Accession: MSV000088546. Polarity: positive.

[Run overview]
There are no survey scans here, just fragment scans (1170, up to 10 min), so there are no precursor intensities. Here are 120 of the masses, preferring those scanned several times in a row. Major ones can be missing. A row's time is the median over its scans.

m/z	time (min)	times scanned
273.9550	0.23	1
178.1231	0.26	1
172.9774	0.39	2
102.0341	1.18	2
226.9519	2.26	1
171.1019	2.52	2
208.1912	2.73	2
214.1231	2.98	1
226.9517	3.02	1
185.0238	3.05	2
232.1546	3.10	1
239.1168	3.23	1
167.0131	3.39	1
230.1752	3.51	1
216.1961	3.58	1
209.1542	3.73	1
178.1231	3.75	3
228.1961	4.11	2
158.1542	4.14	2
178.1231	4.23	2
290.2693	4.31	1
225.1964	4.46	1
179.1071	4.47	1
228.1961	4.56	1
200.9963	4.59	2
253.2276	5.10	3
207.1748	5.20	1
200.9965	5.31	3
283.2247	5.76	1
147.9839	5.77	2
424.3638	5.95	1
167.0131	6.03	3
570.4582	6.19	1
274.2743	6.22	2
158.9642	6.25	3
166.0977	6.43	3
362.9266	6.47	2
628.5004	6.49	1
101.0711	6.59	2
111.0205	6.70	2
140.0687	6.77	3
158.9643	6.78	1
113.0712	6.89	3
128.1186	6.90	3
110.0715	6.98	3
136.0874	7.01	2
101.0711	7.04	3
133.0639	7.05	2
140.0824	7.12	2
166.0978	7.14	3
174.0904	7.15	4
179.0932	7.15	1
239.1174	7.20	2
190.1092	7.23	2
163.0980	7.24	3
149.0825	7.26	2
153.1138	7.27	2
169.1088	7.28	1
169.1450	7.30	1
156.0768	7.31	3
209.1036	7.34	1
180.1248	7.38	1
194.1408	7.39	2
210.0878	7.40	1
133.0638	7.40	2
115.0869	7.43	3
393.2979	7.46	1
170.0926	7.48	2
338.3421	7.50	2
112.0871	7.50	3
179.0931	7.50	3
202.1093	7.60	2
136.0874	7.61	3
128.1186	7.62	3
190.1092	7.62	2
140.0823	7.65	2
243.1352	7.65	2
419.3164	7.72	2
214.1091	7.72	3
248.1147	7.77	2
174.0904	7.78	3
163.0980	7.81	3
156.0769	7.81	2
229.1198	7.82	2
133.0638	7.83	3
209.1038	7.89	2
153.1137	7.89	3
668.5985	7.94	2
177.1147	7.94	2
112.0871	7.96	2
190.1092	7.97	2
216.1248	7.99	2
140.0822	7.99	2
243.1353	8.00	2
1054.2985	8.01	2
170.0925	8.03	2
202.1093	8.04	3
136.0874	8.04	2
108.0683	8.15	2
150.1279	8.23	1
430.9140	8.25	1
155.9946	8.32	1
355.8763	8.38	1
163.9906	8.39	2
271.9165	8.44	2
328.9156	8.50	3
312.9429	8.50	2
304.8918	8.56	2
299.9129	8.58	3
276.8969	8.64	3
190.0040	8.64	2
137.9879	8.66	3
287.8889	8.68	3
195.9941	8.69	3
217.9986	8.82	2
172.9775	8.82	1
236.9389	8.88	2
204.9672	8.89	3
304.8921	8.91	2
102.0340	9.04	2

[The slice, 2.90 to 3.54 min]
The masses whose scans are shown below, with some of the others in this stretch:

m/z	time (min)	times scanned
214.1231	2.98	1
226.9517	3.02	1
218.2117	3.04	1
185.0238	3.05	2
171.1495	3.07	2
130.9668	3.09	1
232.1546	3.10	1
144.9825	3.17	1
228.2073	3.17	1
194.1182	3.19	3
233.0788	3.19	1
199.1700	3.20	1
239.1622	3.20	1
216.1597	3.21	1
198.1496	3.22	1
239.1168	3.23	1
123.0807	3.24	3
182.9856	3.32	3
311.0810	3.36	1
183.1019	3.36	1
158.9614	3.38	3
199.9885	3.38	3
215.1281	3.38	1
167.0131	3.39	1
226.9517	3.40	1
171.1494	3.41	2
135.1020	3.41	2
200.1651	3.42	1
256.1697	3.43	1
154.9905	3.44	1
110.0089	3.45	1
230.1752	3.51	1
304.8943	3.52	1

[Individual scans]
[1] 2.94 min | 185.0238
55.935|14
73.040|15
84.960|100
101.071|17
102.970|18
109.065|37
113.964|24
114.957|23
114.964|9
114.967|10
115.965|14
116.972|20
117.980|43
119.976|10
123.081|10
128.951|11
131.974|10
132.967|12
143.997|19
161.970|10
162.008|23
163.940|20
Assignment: Likely inorganic or metal-containing ion.

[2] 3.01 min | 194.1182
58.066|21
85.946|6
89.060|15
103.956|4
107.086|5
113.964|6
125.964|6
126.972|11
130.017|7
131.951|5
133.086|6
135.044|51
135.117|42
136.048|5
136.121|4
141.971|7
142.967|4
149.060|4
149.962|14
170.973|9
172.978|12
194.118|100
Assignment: Tentative composition C11H16NO2+.
Peak formulas, by exact mass:
194.118 = C11H16NO2+ precursor
149.060 = C9H9O2+ loss of C2H7N
135.117 = C10H15+ loss of CHNO2
135.044 = C8H7O2+ loss of C3H9N
107.086 = C8H11+ loss of C3H5NO2
58.066 = C3H8N+
Ranked candidates for C11H16NO2 [M]+:
(3-carboxyphenyl)methyl-trimethylazanium, C[N+](C)(C)Cc1cccc(C(=O)O)c1, p=0.46
(4-carboxyphenyl)methyl-trimethylazanium, C[N+](C)(C)Cc1ccc(C(=O)O)cc1, p=0.05
other, p=0.49

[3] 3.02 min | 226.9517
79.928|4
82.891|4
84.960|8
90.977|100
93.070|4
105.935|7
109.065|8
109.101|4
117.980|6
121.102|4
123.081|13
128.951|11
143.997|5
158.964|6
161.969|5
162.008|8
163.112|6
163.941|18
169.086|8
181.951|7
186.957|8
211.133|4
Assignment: Likely salt cluster ion.

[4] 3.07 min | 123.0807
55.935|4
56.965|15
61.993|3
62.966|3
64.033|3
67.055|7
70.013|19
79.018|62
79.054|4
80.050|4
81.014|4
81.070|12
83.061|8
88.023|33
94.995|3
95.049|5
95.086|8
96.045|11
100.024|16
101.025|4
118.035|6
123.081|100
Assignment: Ion C8H11O+, likely [M+H]+ of C8H10O; structure open.

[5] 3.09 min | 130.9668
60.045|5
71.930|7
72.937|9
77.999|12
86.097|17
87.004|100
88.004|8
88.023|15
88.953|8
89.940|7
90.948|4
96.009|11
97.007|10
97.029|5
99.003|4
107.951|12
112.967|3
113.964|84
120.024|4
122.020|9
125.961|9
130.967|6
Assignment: Likely iron adduct ion: FeC2H5NO2+. This scan alone may not settle the call.

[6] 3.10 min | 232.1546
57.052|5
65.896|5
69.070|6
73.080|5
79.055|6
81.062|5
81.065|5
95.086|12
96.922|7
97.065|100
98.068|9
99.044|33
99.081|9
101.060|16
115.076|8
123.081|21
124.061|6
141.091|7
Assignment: Ion C11H22NO4+, likely [M+NH4]+ of C11H18O4; structure open.
Peak formulas, by exact mass:
141.091 = C8H13O2+ loss of C3H9NO2
123.081 = C8H11O+
115.076 = C6H11O2+
101.060 = C5H9O2+
99.081 = C6H11O+
99.044 = C5H7O2+
97.065 = C6H9O+
95.086 = C7H11+
79.055 = C6H7+
69.070 = C5H9+

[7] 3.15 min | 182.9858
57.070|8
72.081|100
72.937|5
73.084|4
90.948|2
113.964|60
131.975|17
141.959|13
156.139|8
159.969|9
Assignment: Likely iron adduct ion: FeC5H7N2O2+.

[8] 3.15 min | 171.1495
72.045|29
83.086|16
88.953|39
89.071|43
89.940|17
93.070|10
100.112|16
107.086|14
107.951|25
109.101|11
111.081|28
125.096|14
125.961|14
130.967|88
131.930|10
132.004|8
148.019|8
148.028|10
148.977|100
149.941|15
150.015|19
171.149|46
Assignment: Tentative composition C9H19N2O+. Much of the strong signal is not assigned to this ion.

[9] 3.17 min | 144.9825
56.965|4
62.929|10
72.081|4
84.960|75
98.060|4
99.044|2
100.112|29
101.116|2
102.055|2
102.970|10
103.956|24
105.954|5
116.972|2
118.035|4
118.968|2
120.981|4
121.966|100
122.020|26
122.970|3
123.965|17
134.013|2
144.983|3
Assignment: Likely inorganic or metal-containing ion.

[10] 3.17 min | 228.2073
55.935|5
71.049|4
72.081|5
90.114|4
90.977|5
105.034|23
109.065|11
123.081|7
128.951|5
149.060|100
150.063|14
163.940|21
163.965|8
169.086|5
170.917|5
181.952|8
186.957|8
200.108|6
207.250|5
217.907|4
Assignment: Tentative composition C12H26N3O+. This scan alone may not settle the call.

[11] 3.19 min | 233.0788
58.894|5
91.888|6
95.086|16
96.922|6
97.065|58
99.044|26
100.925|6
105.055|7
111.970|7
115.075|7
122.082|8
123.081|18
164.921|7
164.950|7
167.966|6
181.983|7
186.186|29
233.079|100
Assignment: Tentative composition C11H14NaO4+. Likely class: Carboxylic acids and derivatives. This scan alone may not settle the call.
Peak formulas, by exact mass:
233.079 = C11H14NaO4+ precursor
123.081 = C8H11O+
115.075 = C6H11O2+
105.055 = C4H9O3+
99.044 = C5H7O2+
97.065 = C6H9O+
95.086 = C7H11+
Ranked candidates for C11H14O4 [M+Na]+:
Dimethyl carbate, COC(=O)C1C2C=CC(C2)C1C(=O)OC, p=0.32
other, p=0.68

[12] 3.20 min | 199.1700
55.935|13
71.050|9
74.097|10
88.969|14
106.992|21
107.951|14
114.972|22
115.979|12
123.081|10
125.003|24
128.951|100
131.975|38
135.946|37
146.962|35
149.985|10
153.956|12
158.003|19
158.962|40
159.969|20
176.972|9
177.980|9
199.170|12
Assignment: Ion C12H23O2+, likely [M+H]+ of C12H22O2; structure open. Much of the strong signal is not assigned to this ion.

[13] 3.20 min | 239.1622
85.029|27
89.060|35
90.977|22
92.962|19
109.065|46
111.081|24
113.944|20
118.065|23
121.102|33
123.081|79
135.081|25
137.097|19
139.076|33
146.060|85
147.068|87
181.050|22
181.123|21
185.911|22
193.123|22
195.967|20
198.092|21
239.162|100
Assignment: Low-mass fragments fit 89.060 C4H9O2+. Possible markers: 89.060 (polyethylene glycol unit). Formula: undetermined. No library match.

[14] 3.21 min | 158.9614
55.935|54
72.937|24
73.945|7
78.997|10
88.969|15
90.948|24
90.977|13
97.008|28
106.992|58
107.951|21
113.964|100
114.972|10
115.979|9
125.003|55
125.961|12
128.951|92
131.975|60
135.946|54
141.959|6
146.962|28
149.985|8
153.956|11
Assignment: Likely salt cluster ion.

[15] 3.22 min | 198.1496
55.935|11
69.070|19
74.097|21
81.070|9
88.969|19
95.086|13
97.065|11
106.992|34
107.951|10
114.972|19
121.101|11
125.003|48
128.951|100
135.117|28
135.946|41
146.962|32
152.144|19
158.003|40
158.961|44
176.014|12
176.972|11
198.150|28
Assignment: Tentative composition C11H20NO2+. This scan alone may not settle the call. Much of the strong signal is not assigned to this ion.

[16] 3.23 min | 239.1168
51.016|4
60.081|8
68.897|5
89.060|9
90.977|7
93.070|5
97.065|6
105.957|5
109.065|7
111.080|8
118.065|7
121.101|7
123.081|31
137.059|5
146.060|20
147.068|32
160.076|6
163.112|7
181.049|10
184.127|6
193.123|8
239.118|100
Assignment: Low-mass fragments fit 163.112 C11H15O+, 123.081 C8H11O+, 121.101 C9H13+, 118.065 C8H8N+, 111.080 C7H11O+, 109.065 C7H9O+, 97.065 C6H9O+, 93.070 C7H9+, 89.060 C4H9O2+, 60.081 C3H10N+. Possible markers: 89.060 (polyethylene glycol unit). Formula: undetermined. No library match.

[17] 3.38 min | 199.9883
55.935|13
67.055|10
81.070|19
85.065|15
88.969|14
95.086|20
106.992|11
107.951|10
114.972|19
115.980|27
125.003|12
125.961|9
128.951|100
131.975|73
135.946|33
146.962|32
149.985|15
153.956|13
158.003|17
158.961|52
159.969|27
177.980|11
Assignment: Likely inorganic or metal-containing ion.

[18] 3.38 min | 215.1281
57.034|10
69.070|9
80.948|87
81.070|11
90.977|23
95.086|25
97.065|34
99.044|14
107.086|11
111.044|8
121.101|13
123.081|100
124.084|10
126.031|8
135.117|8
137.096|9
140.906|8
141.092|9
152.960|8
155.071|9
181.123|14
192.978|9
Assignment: Ion C11H19O4+, likely [M+H]+ of C11H18O4; structure open.
Peak formulas, by exact mass:
155.071 = C8H11O3+ loss of C3H8O
141.092 = C8H13O2+ loss of C3H6O2
137.096 = C9H13O+ loss of C2H6O3
135.117 = C10H15+ loss of CH4O4
123.081 = C8H11O+ loss of C3H8O3
121.101 = C9H13+ loss of C2H6O4
111.044 = C6H7O2+
107.086 = C8H11+
99.044 = C5H7O2+
97.065 = C6H9O+
95.086 = C7H11+
81.070 = C6H9+
69.070 = C5H9+
57.034 = C3H5O+
Ranked candidates for C11H18O4 [M+H]+:
COC1OC2(C)CC3CCCCC31OO2, p=0.13
other, p=0.87

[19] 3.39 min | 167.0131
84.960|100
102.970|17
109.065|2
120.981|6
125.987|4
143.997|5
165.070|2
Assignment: Likely inorganic or metal-containing ion.

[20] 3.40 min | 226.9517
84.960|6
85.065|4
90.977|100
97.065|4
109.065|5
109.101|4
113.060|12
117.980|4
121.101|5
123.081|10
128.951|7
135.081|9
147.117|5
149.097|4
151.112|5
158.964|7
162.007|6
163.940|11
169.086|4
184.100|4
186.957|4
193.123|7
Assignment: Likely salt cluster ion. This scan alone may not settle the call.

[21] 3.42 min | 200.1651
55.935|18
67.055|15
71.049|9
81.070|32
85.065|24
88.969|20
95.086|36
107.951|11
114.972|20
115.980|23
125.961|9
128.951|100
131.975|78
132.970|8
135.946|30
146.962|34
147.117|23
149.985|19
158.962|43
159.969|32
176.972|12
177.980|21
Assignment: Ion C11H22NO2+, likely [M+NH4]+ of C11H18O2; structure open. Much of the strong signal is not assigned to this ion.

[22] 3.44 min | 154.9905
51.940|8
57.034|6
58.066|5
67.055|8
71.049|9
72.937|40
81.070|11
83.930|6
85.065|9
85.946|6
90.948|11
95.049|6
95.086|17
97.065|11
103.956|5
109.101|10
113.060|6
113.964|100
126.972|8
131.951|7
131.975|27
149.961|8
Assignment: Likely inorganic or metal-containing ion.

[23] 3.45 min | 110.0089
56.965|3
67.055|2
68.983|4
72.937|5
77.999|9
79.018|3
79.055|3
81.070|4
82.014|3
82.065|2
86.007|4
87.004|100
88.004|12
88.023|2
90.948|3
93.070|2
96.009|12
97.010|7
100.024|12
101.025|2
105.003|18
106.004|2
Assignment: Likely magnesium adduct ion: MgC3H4NO2+.

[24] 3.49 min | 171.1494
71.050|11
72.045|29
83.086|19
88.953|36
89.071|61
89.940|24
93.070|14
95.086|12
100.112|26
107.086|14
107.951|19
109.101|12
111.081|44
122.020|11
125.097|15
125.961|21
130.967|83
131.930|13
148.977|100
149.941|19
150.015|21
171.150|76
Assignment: Tentative composition C9H19N2O+. Much of the strong signal is not assigned to this ion.

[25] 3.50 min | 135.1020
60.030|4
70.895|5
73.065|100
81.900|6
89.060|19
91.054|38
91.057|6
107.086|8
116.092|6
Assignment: [M+H]+ of C6H14O3, probably 2-(2-Ethoxyethoxy)ethanol, CCOCCOCCO. Likely class: Organooxygen compounds.
Peak formulas, by exact mass:
89.060 = C4H9O2+ loss of C2H6O
73.065 = C4H9O+ from *CCOCC
Ranked candidates for C6H14O3 [M+H]+:
2-(2-Ethoxyethoxy)ethanol, CCOCCOCCO, p=0.81
other, p=0.19

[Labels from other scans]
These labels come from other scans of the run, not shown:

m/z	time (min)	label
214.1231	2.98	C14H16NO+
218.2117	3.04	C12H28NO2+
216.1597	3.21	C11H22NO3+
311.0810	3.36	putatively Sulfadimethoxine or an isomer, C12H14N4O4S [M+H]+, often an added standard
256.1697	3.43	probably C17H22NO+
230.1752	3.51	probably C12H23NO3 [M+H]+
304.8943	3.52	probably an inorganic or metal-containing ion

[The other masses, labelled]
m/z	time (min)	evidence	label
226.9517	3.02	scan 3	probably a salt cluster ion
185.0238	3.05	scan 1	probably an inorganic or metal-containing ion
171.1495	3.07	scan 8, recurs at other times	tentatively C9H19N2O+ (the spectrum may be mixed) (perhaps background, or a peak's tail)
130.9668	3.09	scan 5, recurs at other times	probably an iron adduct ion (perhaps background, or a peak's tail)
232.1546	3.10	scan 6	probably C11H18O4 [M+NH4]+
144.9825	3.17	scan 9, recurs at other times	probably an inorganic or metal-containing ion (perhaps background, or a peak's tail)
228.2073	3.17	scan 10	tentatively C12H26N3O+
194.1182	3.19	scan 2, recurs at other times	tentatively C11H16NO2+ (perhaps background, or a peak's tail)
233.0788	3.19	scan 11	tentatively C11H14NaO4+
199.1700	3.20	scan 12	probably C12H22O2 [M+H]+ (the spectrum may be mixed)
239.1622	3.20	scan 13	unknown
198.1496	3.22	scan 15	tentatively C11H20NO2+ (the spectrum may be mixed)
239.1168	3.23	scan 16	unknown
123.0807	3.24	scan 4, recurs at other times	probably C8H10O [M+H]+ (perhaps background, or a peak's tail)
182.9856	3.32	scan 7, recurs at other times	probably an iron adduct ion (perhaps background, or a peak's tail)
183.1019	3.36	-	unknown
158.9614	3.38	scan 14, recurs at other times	probably a salt cluster ion (perhaps background, or a peak's tail)
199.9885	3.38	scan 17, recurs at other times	probably an inorganic or metal-containing ion (perhaps background, or a peak's tail)
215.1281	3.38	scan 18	probably C11H18O4 [M+H]+
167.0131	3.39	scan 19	probably an inorganic or metal-containing ion
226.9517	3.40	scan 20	probably a salt cluster ion
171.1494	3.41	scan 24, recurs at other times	tentatively C9H19N2O+ (the spectrum may be mixed) (perhaps background, or a peak's tail)
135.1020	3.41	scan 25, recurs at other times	likely 2-(2-Ethoxyethoxy)ethanol, C6H14O3 [M+H]+, usually a lab contaminant (perhaps background, or a peak's tail)
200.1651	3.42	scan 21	probably C11H18O2 [M+NH4]+ (the spectrum may be mixed)
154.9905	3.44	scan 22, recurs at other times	probably an inorganic or metal-containing ion (perhaps background, or a peak's tail)
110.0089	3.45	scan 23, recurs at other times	probably a magnesium adduct ion (perhaps background, or a peak's tail)